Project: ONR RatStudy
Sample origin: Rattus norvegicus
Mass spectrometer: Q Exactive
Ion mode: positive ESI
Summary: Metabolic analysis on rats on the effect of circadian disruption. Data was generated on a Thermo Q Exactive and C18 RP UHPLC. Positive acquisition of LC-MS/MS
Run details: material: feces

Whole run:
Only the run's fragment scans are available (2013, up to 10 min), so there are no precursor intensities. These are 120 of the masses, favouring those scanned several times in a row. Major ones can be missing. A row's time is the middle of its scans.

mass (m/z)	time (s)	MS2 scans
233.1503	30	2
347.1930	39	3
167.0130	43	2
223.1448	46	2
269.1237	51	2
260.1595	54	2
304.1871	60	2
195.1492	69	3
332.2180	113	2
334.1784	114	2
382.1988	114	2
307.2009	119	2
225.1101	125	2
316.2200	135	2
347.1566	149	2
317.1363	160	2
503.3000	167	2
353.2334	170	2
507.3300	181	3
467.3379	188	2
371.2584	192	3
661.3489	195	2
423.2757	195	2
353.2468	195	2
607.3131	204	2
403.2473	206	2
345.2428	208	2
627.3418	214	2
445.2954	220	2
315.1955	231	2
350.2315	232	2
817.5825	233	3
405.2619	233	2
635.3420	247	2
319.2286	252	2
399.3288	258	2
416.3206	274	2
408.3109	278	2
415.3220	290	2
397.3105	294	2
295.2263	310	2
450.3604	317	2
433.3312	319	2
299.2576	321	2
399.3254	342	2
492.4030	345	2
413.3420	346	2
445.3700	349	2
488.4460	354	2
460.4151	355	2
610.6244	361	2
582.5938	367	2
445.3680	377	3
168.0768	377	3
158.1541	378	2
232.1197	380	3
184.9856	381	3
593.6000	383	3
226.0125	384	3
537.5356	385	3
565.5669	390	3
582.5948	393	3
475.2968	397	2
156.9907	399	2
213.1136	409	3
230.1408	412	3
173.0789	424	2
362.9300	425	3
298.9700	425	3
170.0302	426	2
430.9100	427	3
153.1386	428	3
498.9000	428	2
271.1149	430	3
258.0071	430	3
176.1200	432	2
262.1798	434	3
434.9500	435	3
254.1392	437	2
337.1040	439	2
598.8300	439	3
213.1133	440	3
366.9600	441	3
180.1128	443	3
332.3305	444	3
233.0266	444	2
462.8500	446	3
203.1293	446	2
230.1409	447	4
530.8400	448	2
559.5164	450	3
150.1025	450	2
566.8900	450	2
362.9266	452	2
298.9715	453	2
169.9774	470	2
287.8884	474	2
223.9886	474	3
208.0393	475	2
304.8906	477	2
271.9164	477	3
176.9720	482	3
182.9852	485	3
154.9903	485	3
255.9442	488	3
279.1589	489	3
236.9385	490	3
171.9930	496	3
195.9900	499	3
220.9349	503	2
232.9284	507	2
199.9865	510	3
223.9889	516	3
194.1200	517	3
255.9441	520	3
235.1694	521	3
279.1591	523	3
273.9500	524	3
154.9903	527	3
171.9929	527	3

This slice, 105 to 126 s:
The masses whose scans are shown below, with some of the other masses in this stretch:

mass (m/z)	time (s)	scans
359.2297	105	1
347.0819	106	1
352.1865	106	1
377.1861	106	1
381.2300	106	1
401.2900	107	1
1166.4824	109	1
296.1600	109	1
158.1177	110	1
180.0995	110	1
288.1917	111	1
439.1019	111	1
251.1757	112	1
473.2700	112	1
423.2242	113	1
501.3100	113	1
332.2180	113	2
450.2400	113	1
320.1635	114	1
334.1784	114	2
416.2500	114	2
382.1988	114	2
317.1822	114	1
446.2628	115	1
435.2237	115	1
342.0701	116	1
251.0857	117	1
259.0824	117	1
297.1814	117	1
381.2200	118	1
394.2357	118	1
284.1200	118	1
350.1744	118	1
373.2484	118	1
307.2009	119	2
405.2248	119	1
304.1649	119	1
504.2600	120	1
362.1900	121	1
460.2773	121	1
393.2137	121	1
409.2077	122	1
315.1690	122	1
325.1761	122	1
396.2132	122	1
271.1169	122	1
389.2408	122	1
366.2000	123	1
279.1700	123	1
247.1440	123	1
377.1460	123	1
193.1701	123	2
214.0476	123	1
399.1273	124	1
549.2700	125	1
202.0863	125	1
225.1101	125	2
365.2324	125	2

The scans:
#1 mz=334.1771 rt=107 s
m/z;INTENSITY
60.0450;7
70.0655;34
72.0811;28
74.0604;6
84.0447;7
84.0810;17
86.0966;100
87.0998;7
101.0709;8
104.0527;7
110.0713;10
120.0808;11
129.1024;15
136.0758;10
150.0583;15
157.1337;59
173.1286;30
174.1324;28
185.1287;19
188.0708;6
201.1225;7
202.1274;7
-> Ion C14H28N3O4S+, likely [M+H]+ of C14H27N3O4S; structure open.
Fragment ions: 60.0450 = C2H6NO+ | 70.0655 = C4H8N+ | 72.0811 = C4H10N+ | 74.0604 = C3H8NO+ | 84.0447 = C4H6NO+ | 84.0810 = C5H10N+ | 86.0966 = C5H12N+ | 101.0709 = C4H9N2O+ | 104.0527 = C4H10NS+ | 110.0713 = C5H8N3+ | 120.0808 = C8H10N+ | 129.1024 = C6H13N2O+ | 136.0758 = C8H10NO+ | 150.0583 = C5H12NO2S+ | 157.1337 = C8H17N2O+ | 173.1286 = C8H17N2O2+ | 185.1287 = C9H17N2O2+ | 201.1225 = C9H17N2O3+ | 202.1274 = C10H20NOS+

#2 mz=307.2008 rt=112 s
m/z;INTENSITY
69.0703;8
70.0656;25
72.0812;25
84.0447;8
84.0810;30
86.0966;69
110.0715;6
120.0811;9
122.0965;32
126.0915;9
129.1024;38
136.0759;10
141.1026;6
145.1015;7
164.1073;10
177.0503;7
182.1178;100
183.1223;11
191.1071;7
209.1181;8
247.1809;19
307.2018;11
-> Best ion formula, uncertain: C17H27N2O3+. A better scan would help confirm this.
Fragment ions: 69.0703 = C5H9+ | 70.0656 = C4H8N+ | 72.0812 = C4H10N+ | 84.0447 = C4H6NO+ | 84.0810 = C5H10N+ | 86.0966 = C5H12N+ | 120.0811 = C8H10N+ | 122.0965 = C8H12N+ | 126.0915 = C7H12NO+ | 129.1024 = C6H13N2O+ | 136.0759 = C8H10NO+ | 141.1026 = C7H13N2O+ | 145.1015 = C11H13+ | 164.1073 = C10H14NO+ | 182.1178 = C10H16NO2+ | 191.1071 = C12H15O2+ | 209.1181 = C12H17O3+ (loss of C5H10N2) | 247.1809 = C15H23N2O+ (loss of C2H4O2) | 307.2018 = precursor

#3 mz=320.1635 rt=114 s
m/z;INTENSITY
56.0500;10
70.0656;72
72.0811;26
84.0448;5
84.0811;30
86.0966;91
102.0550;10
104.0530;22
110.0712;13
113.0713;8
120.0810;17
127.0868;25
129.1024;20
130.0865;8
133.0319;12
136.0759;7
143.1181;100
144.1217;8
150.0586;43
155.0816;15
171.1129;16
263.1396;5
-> Ion C13H26N3O4S+, likely [M+H]+ of C13H25N3O4S; structure open.
Fragment ions: 56.0500 = C3H6N+ | 70.0656 = C4H8N+ | 72.0811 = C4H10N+ | 84.0448 = C4H6NO+ | 84.0811 = C5H10N+ | 86.0966 = C5H12N+ | 102.0550 = C4H8NO2+ | 104.0530 = C4H10NS+ | 110.0712 = C5H8N3+ | 113.0713 = C5H9N2O+ | 120.0810 = C8H10N+ | 127.0868 = C6H11N2O+ | 129.1024 = C6H13N2O+ | 130.0865 = C6H12NO2+ | 133.0319 = C5H9O2S+ | 136.0759 = C8H10NO+ | 143.1181 = C7H15N2O+ | 150.0586 = C5H12NO2S+ | 155.0816 = C7H11N2O2+ | 171.1129 = C8H15N2O2+
Structure candidates for C13H25N3O4S [M+H]+, most likely first: Gly-Leu-Met, CSCCC(NC(=O)C(CC(C)C)NC(=O)CN)C(=O)O 0.21 | Gly-Ile-Met, CCC(C)C(NC(=O)CN)C(=O)NC(CCSC)C(=O)O 0.04 | other 0.75

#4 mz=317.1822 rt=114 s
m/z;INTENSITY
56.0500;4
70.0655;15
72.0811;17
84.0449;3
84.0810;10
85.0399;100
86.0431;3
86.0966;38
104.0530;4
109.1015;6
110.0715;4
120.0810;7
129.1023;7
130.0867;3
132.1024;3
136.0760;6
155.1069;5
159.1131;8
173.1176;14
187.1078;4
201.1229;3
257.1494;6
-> Best ion formula, uncertain: C13H25N4O5+.
Fragment ions: 56.0500 = C3H6N+ | 70.0655 = C4H8N+ | 72.0811 = C4H10N+ | 84.0810 = C5H10N+ | 85.0399 = C3H5N2O+ | 86.0966 = C5H12N+ | 109.1015 = C8H13+ | 120.0810 = C8H10N+ | 129.1023 = C6H13N2O+ | 136.0760 = C8H10NO+ | 155.1069 = C9H15O2+ | 159.1131 = C7H15N2O2+ | 173.1176 = C9H17O3+ | 187.1078 = C8H15N2O3+ | 257.1494 = C12H21N2O4+ (loss of CH4N2O)

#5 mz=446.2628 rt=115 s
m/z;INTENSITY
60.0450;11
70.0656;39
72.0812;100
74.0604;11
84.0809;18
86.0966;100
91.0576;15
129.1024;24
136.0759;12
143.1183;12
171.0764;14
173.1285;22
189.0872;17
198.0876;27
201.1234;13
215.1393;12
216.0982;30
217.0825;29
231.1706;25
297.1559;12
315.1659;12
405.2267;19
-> Best ion formula, uncertain: C19H36N5O7+.
Fragment ions: 60.0450 = C2H6NO+ | 70.0656 = C4H8N+ | 72.0812 = C4H10N+ | 74.0604 = C3H8NO+ | 84.0809 = C5H10N+ | 86.0966 = C5H12N+ | 129.1024 = C6H13N2O+ | 136.0759 = C8H10NO+ | 143.1183 = C7H15N2O+ | 171.0764 = C7H11N2O3+ | 173.1285 = C8H17N2O2+ | 189.0872 = C7H13N2O4+ | 198.0876 = C8H12N3O3+ | 201.1234 = C9H17N2O3+ | 215.1393 = C10H19N2O3+ | 216.0982 = C8H14N3O4+ | 217.0825 = C8H13N2O5+ | 231.1706 = C11H23N2O3+ | 297.1559 = C13H21N4O4+ | 315.1659 = C13H23N4O5+

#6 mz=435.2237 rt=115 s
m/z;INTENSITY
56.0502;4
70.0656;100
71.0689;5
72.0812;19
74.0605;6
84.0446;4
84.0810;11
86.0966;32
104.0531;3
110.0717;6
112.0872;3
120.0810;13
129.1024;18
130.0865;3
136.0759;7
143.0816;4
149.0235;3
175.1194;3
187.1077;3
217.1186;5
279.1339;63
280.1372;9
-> Best ion formula, uncertain: C21H31N4O6+. This ion alone may not settle the call.
Fragment ions: 70.0656 = C4H8N+ | 72.0812 = C4H10N+ | 74.0605 = C3H8NO+ | 84.0810 = C5H10N+ | 86.0966 = C5H12N+ | 110.0717 = C5H8N3+ | 120.0810 = C8H10N+ | 129.1024 = C6H13N2O+ | 136.0759 = C8H10NO+ | 217.1186 = C9H17N2O4+ | 279.1339 = C14H19N2O4+

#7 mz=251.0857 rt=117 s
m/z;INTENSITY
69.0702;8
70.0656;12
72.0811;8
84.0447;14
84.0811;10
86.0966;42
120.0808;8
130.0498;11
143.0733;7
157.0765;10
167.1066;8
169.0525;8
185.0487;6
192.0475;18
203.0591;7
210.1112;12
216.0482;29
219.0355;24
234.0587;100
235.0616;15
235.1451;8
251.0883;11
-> Best ion formula, uncertain: C12H15N2O2S+. A better scan would help confirm this.
Fragment ions: 69.0702 = C5H9+ | 70.0656 = C4H8N+ | 72.0811 = C4H10N+ | 84.0447 = C4H6NO+ | 84.0811 = C5H10N+ | 120.0808 = C8H10N+ | 157.0765 = C10H9N2+ (loss of C2H6O2S) | 192.0475 = C10H10NOS+ (loss of C2H5NO) | 216.0482 = C12H10NOS+ (loss of H2O + NH3) | 219.0355 = C11H9NO2S+• | 234.0587 = C12H12NO2S+ (loss of NH3)

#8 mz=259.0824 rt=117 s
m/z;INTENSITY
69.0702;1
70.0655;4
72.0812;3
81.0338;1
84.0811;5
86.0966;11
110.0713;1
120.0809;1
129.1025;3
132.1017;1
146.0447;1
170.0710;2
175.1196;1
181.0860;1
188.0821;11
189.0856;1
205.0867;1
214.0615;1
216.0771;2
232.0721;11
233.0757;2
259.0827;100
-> Ion C12H11N4O3+, likely [M+H]+ of C12H10N4O3; structure open.

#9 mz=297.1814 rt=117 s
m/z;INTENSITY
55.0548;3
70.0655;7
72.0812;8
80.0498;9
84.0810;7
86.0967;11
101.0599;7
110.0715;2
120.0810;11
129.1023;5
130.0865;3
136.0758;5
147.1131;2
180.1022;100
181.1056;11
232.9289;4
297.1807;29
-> Best ion formula, uncertain: C15H25N2O4+. A better scan would help confirm this.
Fragment ions: 70.0655 = C4H8N+ | 72.0812 = C4H10N+ | 80.0498 = C5H6N+ | 84.0810 = C5H10N+ | 86.0967 = C5H12N+ | 101.0599 = C5H9O2+ | 120.0810 = C8H10N+ | 129.1023 = C6H13N2O+ | 136.0758 = C8H10NO+ | 180.1022 = C10H14NO2+ | 297.1807 = precursor

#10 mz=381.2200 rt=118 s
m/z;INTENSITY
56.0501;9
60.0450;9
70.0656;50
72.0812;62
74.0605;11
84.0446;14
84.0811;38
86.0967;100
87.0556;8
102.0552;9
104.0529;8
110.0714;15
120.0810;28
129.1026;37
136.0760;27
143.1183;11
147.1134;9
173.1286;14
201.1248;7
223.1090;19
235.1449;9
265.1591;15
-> Candidate ion formulas, none certain: C20H33N2O3S+, score 0.29. Fragments with one fitting formula: 143.1183 C7H15N2O+, 136.0760 C8H10NO+, 129.1026 C6H13N2O+, 120.0810 C8H10N+, 102.0552 C4H8NO2+, 87.0556 C3H7N2O+, 86.0967 C5H12N+, 84.0811 C5H10N+, 84.0446 C4H6NO+, 74.0605 C3H8NO+, 72.0812 C4H10N+, 70.0656 C4H8N+, 60.0450 C2H6NO+, 56.0501 C3H6N+. Commonly read as 136.0760 (tyrosine immonium), 120.0810 (phenylalanine immonium), 86.0967 (leucine or isoleucine immonium), though other structures fit.

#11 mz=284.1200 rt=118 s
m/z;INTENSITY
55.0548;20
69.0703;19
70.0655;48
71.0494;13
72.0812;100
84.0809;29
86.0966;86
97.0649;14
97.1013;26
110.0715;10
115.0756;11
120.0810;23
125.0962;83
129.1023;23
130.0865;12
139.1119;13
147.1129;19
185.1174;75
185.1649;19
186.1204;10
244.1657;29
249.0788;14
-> Fragments with one fitting formula: 147.1129 C6H15N2O2+, 130.0865 C6H12NO2+, 120.0810 C8H10N+, 86.0966 C5H12N+, 84.0809 C5H10N+, 72.0812 C4H10N+, 71.0494 C4H7O+, 70.0655 C4H8N+, 69.0703 C5H9+, 55.0548 C4H7+. Commonly read as 120.0810 (phenylalanine immonium), 86.0966 (leucine or isoleucine immonium), 84.0809 (lysine or pipecolate immonium), though other structures fit.

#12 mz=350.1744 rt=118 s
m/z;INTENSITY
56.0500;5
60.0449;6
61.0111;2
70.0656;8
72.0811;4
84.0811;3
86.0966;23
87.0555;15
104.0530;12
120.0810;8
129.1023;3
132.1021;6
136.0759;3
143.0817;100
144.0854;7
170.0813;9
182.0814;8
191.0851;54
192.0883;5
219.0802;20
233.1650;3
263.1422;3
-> Ion C14H28N3O5S+, likely [M+H]+ of C14H27N3O5S; structure open. Class: Carboxylic acids and derivatives.
Fragment ions: 56.0500 = C3H6N+ | 60.0449 = C2H6NO+ | 70.0656 = C4H8N+ | 86.0966 = C5H12N+ | 87.0555 = C3H7N2O+ | 104.0530 = C4H10NS+ | 120.0810 = C8H10N+ | 132.1021 = C6H14NO2+ | 143.0817 = C6H11N2O2+ | 170.0813 = C8H12NO3+ | 182.0814 = C9H12NO3+ | 191.0851 = C7H15N2O2S+ | 219.0802 = C8H15N2O3S+
Structure candidates for C14H27N3O5S [M+H]+, most likely first: Ser-Met-Leu, CSCCC(NC(=O)C(N)CO)C(=O)NC(CC(C)C)C(=O)O 0.20 | Ser-Met-Ile, CCC(C)C(NC(=O)C(CCSC)NC(=O)C(N)CO)C(=O)O 0.10 | other 0.70

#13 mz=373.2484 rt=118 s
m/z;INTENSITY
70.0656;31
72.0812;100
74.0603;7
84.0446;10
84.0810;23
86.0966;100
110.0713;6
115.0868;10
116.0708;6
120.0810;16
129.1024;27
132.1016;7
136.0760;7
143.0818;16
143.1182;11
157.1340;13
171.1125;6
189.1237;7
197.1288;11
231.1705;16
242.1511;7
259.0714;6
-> Candidate ion formulas, none certain: C22H33N2O3+, score 0.65. Top candidate: [M+H]+ of C22H32N2O3. Under C22H33N2O3+: fragment formulas: 231.1705 C11H23N2O3+, 197.1288 C10H17N2O2+, 189.1237 C8H17N2O3+, 171.1125 C8H15N2O2+, 157.1340 C8H17N2O+, 143.1182 C7H15N2O+, 143.0818 C6H11N2O2+, 136.0760 C8H10NO+, 132.1016 C6H14NO2+, 129.1024 C6H13N2O+, 120.0810 C8H10N+, 116.0708 C5H10NO2+, 115.0868 C5H11N2O+, 86.0966 C5H12N+, 84.0810 C5H10N+, 84.0446 C4H6NO+, 74.0603 C3H8NO+, 72.0812 C4H10N+, 70.0656 C4H8N+.

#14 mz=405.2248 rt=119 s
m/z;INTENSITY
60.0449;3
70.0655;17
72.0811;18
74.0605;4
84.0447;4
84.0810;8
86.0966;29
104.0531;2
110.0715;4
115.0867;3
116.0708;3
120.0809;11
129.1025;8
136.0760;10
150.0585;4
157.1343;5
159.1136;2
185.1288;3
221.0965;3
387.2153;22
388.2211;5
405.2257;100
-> Candidate ion formulas, none certain: C19H29N6O4+, score 0.42; C18H33N2O8+, score 0.17. Losses from the precursor: H2O to 387.2153. Fragments with one fitting formula: 157.1343 C8H17N2O+, 136.0760 C8H10NO+, 129.1025 C6H13N2O+, 120.0809 C8H10N+, 116.0708 C5H10NO2+, 115.0867 C5H11N2O+, 86.0966 C5H12N+, 84.0810 C5H10N+, 84.0447 C4H6NO+, 74.0605 C3H8NO+, 72.0811 C4H10N+, 70.0655 C4H8N+, 60.0449 C2H6NO+. Commonly read as 136.0760 (tyrosine immonium), 120.0809 (phenylalanine immonium), 86.0966 (leucine or isoleucine immonium), though other structures fit.

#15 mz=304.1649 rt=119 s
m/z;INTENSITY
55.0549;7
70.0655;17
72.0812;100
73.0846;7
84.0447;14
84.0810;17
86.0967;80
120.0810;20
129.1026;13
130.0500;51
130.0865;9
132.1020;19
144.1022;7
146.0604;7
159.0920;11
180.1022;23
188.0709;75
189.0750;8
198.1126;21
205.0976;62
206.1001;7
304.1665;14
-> [M+H]+ of C16H21N3O3. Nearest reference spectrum Val-trp, CC(C)C(N)C(=O)NC(Cc1c[nH]c2ccccc12)C(=O)O; the fit is partial, so an isomer is as likely.
Fragment ions: 55.0549 = C4H7+ | 70.0655 = C4H8N+ | 72.0812 = C4H10N+ | 84.0447 = C4H6NO+ | 84.0810 = C5H10N+ | 86.0967 = C5H12N+ | 120.0810 = C8H10N+ | 129.1026 = C6H13N2O+ | 130.0865 = C6H12NO2+ | 144.1022 = C7H14NO2+ | 146.0604 = C9H8NO+ | 159.0920 = C10H11N2+ | 180.1022 = C10H14NO2+ | 188.0709 = C11H10NO2+ | 205.0976 = C11H13N2O2+ (loss of C5H9NO) | 304.1665 = precursor

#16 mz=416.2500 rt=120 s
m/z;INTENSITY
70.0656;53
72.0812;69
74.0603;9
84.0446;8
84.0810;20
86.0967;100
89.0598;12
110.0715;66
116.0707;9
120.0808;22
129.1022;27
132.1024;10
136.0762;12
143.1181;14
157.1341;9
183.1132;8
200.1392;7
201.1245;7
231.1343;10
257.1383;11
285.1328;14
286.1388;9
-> Best ion formula, uncertain: C18H34N5O6+. A better scan would help confirm this.
Fragment ions: 70.0656 = C4H8N+ | 72.0812 = C4H10N+ | 74.0603 = C3H8NO+ | 84.0446 = C4H6NO+ | 84.0810 = C5H10N+ | 86.0967 = C5H12N+ | 89.0598 = C4H9O2+ | 110.0715 = C5H8N3+ | 116.0707 = C5H10NO2+ | 120.0808 = C8H10N+ | 129.1022 = C6H13N2O+ | 132.1024 = C6H14NO2+ | 136.0762 = C8H10NO+ | 143.1181 = C7H15N2O+ | 157.1341 = C8H17N2O+ | 183.1132 = C9H15N2O2+ | 200.1392 = C9H18N3O2+ | 201.1245 = C9H17N2O3+ | 231.1343 = C10H19N2O4+ | 257.1383 = C13H21O5+ | 285.1328 = C14H21O6+ | 286.1388 = C12H20N3O5+

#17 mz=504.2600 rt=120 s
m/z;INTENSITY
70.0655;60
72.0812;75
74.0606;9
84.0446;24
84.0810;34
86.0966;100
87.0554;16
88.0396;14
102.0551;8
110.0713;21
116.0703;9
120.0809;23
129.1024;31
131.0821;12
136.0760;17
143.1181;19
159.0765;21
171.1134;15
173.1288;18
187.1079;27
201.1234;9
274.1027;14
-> Fragments with one fitting formula: 159.0765 C6H11N2O3+, 136.0760 C8H10NO+, 120.0809 C8H10N+, 116.0703 C5H10NO2+, 110.0713 C5H8N3+, 102.0551 C4H8NO2+, 88.0396 C3H6NO2+, 87.0554 C3H7N2O+, 86.0966 C5H12N+, 84.0810 C5H10N+, 84.0446 C4H6NO+, 74.0606 C3H8NO+, 72.0812 C4H10N+, 70.0655 C4H8N+. Commonly read as 136.0760 (tyrosine immonium), 120.0809 (phenylalanine immonium), 110.0713 (histidine immonium), though other structures fit.

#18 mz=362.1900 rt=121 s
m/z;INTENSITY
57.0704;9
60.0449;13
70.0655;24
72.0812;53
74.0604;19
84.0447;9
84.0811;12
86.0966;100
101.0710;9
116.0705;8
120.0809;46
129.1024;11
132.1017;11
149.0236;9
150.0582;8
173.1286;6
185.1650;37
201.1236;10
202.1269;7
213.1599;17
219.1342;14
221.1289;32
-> Candidate ion formulas, none certain: C19H28N3O2S+, score 0.16. Fragments with one fitting formula: 120.0809 C8H10N+, 116.0705 C5H10NO2+, 101.0710 C4H9N2O+, 86.0966 C5H12N+, 84.0811 C5H10N+, 84.0447 C4H6NO+, 74.0604 C3H8NO+, 72.0812 C4H10N+, 70.0655 C4H8N+, 60.0449 C2H6NO+, 57.0704 C4H9+. Commonly read as 120.0809 (phenylalanine immonium), 86.0966 (leucine or isoleucine immonium), 70.0655 (proline immonium), though other structures fit.

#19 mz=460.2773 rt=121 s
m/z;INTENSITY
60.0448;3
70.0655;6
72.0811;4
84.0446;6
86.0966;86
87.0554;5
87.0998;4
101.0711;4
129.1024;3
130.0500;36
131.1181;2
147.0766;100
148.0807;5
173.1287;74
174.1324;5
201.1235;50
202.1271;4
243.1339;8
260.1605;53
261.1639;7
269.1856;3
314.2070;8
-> Ion C20H38N5O7+, likely [M+H]+ of C20H37N5O7; structure open.
Fragment ions: 70.0655 = C4H8N+ | 84.0446 = C4H6NO+ | 86.0966 = C5H12N+ | 87.0554 = C3H7N2O+ | 130.0500 = C5H8NO3+ | 147.0766 = C5H11N2O3+ | 173.1287 = C8H17N2O2+ | 201.1235 = C9H17N2O3+ | 243.1339 = C11H19N2O4+ | 260.1605 = C11H22N3O4+ | 314.2070 = C15H28N3O4+

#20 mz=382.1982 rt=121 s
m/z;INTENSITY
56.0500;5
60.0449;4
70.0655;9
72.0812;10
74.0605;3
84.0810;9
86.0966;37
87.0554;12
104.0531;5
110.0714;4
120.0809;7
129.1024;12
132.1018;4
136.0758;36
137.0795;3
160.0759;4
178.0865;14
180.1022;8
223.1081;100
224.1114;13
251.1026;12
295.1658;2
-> [M+H]+ of C18H27N3O6; a weak lead is Ser-Tyr-Ile, CCC(C)C(NC(=O)C(Cc1ccc(O)cc1)NC(=O)C(N)CO)C(=O)O or something close to it.
Fragment ions: 56.0500 = C3H6N+ | 60.0449 = C2H6NO+ | 70.0655 = C4H8N+ | 72.0812 = C4H10N+ | 84.0810 = C5H10N+ | 86.0966 = C5H12N+ | 87.0554 = C3H7N2O+ | 120.0809 = C8H10N+ | 129.1024 = C6H13N2O+ | 132.1018 = C6H14NO2+ | 136.0758 = C8H10NO+ | 178.0865 = C10H12NO2+ | 180.1022 = C10H14NO2+ | 223.1081 = C11H15N2O3+ | 251.1026 = C12H15N2O4+
Structure candidates for C18H27N3O6 [M+H]+, most likely first: Ser-Tyr-Ile, CCC(C)C(NC(=O)C(Cc1ccc(O)cc1)NC(=O)C(N)CO)C(=O)O 0.17 | Ser-Tyr-Leu, CC(C)CC(NC(=O)C(Cc1ccc(O)cc1)NC(=O)C(N)CO)C(=O)O 0.13 | other 0.70

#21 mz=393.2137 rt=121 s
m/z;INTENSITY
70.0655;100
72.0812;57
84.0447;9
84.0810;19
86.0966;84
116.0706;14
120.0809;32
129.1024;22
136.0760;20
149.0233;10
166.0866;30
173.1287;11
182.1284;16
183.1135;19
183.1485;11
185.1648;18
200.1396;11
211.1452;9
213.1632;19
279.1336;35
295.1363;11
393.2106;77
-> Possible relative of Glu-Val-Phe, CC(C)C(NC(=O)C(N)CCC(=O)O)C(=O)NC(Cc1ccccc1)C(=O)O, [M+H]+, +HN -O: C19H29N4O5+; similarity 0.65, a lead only. Candidate ion formulas, none certain: C19H29N4O5+, score 0.37. Fragments with one fitting formula: 136.0760 C8H10NO+, 120.0809 C8H10N+, 116.0706 C5H10NO2+, 86.0966 C5H12N+, 84.0810 C5H10N+, 84.0447 C4H6NO+, 72.0812 C4H10N+, 70.0655 C4H8N+. Commonly read as 136.0760 (tyrosine immonium), 120.0809 (phenylalanine immonium), 86.0966 (leucine or isoleucine immonium), though other structures fit.

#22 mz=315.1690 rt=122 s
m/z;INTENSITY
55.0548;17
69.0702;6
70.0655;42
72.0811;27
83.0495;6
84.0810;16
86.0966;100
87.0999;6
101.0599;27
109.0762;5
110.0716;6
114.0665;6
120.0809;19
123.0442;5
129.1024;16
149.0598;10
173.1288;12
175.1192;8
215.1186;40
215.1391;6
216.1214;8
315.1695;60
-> Candidate ion formulas, none certain: C18H23N2O3+, score 0.12. Fragments with one fitting formula: 120.0809 C8H10N+, 109.0762 C6H9N2+, 86.0966 C5H12N+, 84.0810 C5H10N+, 83.0495 C5H7O+, 72.0811 C4H10N+, 70.0655 C4H8N+, 69.0702 C5H9+, 55.0548 C4H7+. Commonly read as 120.0809 (phenylalanine immonium), 86.0966 (leucine or isoleucine immonium), 84.0810 (lysine or pipecolate immonium), though other structures fit.

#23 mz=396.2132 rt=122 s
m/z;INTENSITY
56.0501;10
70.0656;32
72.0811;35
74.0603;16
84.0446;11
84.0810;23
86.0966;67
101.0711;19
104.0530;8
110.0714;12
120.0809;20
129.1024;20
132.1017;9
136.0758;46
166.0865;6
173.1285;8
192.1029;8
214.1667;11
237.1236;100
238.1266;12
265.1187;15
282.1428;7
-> [M+H]+ of C19H29N3O6; a weak lead is Thr-Tyr-Ile, CCC(C)C(NC(=O)C(Cc1ccc(O)cc1)NC(=O)C(N)C(C)O)C(=O)O or something close to it.
Fragment ions: 56.0501 = C3H6N+ | 70.0656 = C4H8N+ | 72.0811 = C4H10N+ | 74.0603 = C3H8NO+ | 84.0446 = C4H6NO+ | 84.0810 = C5H10N+ | 86.0966 = C5H12N+ | 101.0711 = C4H9N2O+ | 110.0714 = C5H8N3+ | 120.0809 = C8H10N+ | 129.1024 = C6H13N2O+ | 132.1017 = C6H14NO2+ | 136.0758 = C8H10NO+ | 166.0865 = C9H12NO2+ | 173.1285 = C8H17N2O2+ | 192.1029 = C11H14NO2+ | 237.1236 = C12H17N2O3+ | 265.1187 = C13H17N2O4+

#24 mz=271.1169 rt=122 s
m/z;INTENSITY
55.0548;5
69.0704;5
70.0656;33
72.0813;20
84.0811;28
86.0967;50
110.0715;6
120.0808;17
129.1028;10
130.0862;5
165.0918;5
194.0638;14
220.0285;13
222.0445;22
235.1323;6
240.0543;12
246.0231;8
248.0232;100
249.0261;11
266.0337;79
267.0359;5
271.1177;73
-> Fragments with one fitting formula: 129.1028 C6H13N2O+, 120.0808 C8H10N+, 86.0967 C5H12N+, 84.0811 C5H10N+, 72.0813 C4H10N+, 70.0656 C4H8N+, 69.0704 C5H9+. Commonly read as 120.0808 (phenylalanine immonium), 86.0967 (leucine or isoleucine immonium), 84.0811 (lysine or pipecolate immonium), though other structures fit.

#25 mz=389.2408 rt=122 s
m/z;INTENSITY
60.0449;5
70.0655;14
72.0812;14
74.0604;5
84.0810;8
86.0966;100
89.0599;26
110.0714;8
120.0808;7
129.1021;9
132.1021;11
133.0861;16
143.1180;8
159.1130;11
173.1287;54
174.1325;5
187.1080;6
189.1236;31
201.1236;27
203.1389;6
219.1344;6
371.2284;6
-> Ion C17H33N4O6+, likely [M+H]+ of C17H32N4O6; structure open.
Fragment ions: 60.0449 = C2H6NO+ | 70.0655 = C4H8N+ | 72.0812 = C4H10N+ | 74.0604 = C3H8NO+ | 84.0810 = C5H10N+ | 86.0966 = C5H12N+ | 89.0599 = C4H9O2+ | 110.0714 = C5H8N3+ | 120.0808 = C8H10N+ | 129.1021 = C6H13N2O+ | 132.1021 = C6H14NO2+ | 133.0861 = C6H13O3+ | 143.1180 = C7H15N2O+ | 159.1130 = C7H15N2O2+ | 173.1287 = C8H17N2O2+ | 187.1080 = C8H15N2O3+ | 189.1236 = C8H17N2O3+ | 201.1236 = C9H17N2O3+ | 203.1389 = C9H19N2O3+ | 219.1344 = C9H19N2O4+ | 371.2284 = C17H31N4O5+ (loss of H2O)

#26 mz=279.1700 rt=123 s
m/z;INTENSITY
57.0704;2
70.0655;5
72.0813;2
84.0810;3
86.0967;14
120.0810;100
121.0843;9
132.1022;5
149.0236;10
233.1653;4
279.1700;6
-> Level 2: H-Phe-Leu-OH | C15H22N2O3 | [M+H]+ | C(C)(C)CC(NC(=O)C(N)Cc1ccccc1)C(=O)O Ambiguous: Phenylalanylisoleucine (CCC(C)C(NC(=O)C(N)Cc1ccccc1)C(=O)O) fits too.
Fragment ions: 70.0655 = C4H8N+ | 72.0813 = C4H10N+ | 84.0810 = C5H10N+ | 86.0967 = C5H12N+ | 120.0810 = C8H10N+ | 132.1022 = C6H14NO2+ | 233.1653 = C14H21N2O+ (loss of CH2O2) | 279.1700 = precursor

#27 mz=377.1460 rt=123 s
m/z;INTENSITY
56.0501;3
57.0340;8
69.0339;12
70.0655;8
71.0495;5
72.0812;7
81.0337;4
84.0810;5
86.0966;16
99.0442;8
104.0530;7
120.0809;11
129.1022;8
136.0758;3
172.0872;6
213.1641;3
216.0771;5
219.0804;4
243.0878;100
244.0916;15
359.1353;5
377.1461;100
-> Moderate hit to Riboflavin, Cc1cc2nc3c(=O)[nH]c(=O)nc-3n(CC(O)C(O)C(O)CO)c2cc1C; C17H20N4O6 as [M+H]+. The formula is firmer than the structure.
Fragment ions: 57.0340 = C3H5O+ | 69.0339 = C4H5O+ | 71.0495 = C4H7O+ | 81.0337 = C5H5O+ | 99.0442 = C5H7O2+ | 172.0872 = C10H10N3+ | 216.0771 = C11H10N3O2+ | 359.1353 = C17H19N4O5+ (loss of H2O) | 377.1461 = precursor

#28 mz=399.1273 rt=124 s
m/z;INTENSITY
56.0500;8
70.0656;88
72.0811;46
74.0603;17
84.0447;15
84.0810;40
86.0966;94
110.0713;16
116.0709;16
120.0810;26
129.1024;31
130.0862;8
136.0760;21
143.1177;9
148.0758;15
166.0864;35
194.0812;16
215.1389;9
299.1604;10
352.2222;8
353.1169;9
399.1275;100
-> Elutes with scan 27, and together they fit one molecule, C17H20N4O6, as [M+H]+ there and [M+Na]+ here. Likely Riboflavin, Cc1cc2nc3c(=O)[nH]c(=O)nc-3n(CC(O)C(O)C(O)CO)c2cc1C (C17H20N4O6, [M+Na]+).
Fragment ions: 56.0500 = C3H6N+ | 70.0656 = C4H8N+ | 72.0811 = C4H10N+ | 74.0603 = C3H8NO+ | 84.0447 = C4H6NO+ | 84.0810 = C5H10N+ | 86.0966 = C5H12N+ | 110.0713 = C5H8N3+ | 116.0709 = C5H10NO2+ | 120.0810 = C8H10N+ | 129.1024 = C6H13N2O+ | 130.0862 = C6H12NO2+ | 136.0760 = C8H10NO+ | 143.1177 = C7H15N2O+ | 148.0758 = C9H10NO+ | 166.0864 = C9H12NO2+ | 194.0812 = C10H12NO3+ | 399.1275 = precursor
Structure candidates for C17H20N4O6 [M+Na]+, most likely first: Riboflavin, Cc1cc2nc3c(=O)[nH]c(=O)nc-3n(CC(O)C(O)C(O)CO)c2cc1C 0.72 | other 0.28

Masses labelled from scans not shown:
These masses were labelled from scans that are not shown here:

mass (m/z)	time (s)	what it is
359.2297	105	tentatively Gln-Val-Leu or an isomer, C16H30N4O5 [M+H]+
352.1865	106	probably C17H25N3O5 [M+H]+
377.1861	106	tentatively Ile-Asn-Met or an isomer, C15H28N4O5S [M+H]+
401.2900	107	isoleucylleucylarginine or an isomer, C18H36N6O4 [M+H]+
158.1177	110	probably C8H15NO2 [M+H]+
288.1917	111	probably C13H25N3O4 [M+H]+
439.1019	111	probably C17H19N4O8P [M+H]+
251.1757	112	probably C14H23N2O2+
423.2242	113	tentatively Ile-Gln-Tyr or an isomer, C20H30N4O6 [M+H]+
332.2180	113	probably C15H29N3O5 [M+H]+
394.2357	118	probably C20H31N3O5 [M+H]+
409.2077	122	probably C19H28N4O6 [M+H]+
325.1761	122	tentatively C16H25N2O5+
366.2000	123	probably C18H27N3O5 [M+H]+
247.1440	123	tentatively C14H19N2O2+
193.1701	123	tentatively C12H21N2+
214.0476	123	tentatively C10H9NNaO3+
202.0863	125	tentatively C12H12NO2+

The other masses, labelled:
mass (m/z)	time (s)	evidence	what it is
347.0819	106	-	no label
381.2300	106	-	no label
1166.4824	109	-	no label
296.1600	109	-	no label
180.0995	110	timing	probably [M+Na]+ of the molecule that gives 158.1177 (C8H15NO2)
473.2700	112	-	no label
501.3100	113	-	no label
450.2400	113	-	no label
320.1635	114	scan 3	probably C13H25N3O4S [M+H]+
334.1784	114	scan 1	probably C14H27N3O4S [M+H]+
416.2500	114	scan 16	tentatively C18H34N5O6+
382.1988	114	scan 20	tentatively Ser-Tyr-Ile or an isomer, C18H27N3O6 [M+H]+
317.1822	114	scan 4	tentatively C13H25N4O5+
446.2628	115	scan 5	tentatively C19H36N5O7+
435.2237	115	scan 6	tentatively C21H31N4O6+
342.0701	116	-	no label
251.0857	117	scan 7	tentatively C12H15N2O2S+
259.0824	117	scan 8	probably C12H10N4O3 [M+H]+
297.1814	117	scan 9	tentatively C15H25N2O4+
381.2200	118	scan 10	no label
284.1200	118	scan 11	no label
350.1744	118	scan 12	probably C14H27N3O5S [M+H]+
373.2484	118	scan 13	no label
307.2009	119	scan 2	tentatively C17H27N2O3+
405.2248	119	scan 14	no label
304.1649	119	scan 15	tentatively Val-trp or an isomer, C16H21N3O3 [M+H]+
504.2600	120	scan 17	no label
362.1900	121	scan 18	no label
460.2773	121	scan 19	probably C20H37N5O7 [M+H]+
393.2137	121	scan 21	no label
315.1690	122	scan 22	no label
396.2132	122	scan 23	tentatively Thr-Tyr-Ile or an isomer, C19H29N3O6 [M+H]+
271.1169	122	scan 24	no label
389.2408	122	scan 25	probably C17H32N4O6 [M+H]+
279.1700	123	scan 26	putatively H-Phe-Leu-OH or an isomer, C15H22N2O3 [M+H]+
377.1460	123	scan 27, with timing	probably [M+H]+ of the molecule that gives 399.1273 (likely Riboflavin)
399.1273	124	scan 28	likely Riboflavin, C17H20N4O6 [M+Na]+
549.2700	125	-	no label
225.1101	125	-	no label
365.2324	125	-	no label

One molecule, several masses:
- At 110 s, 2 masses probably come from one molecule, C8H15NO2: 158.1177 [M+H]+ and 180.0995 [M+Na]+.
- At 124 s, 2 masses probably come from one molecule, likely Riboflavin (C17H20N4O6): 399.1273 [M+Na]+ and 377.1460 [M+H]+.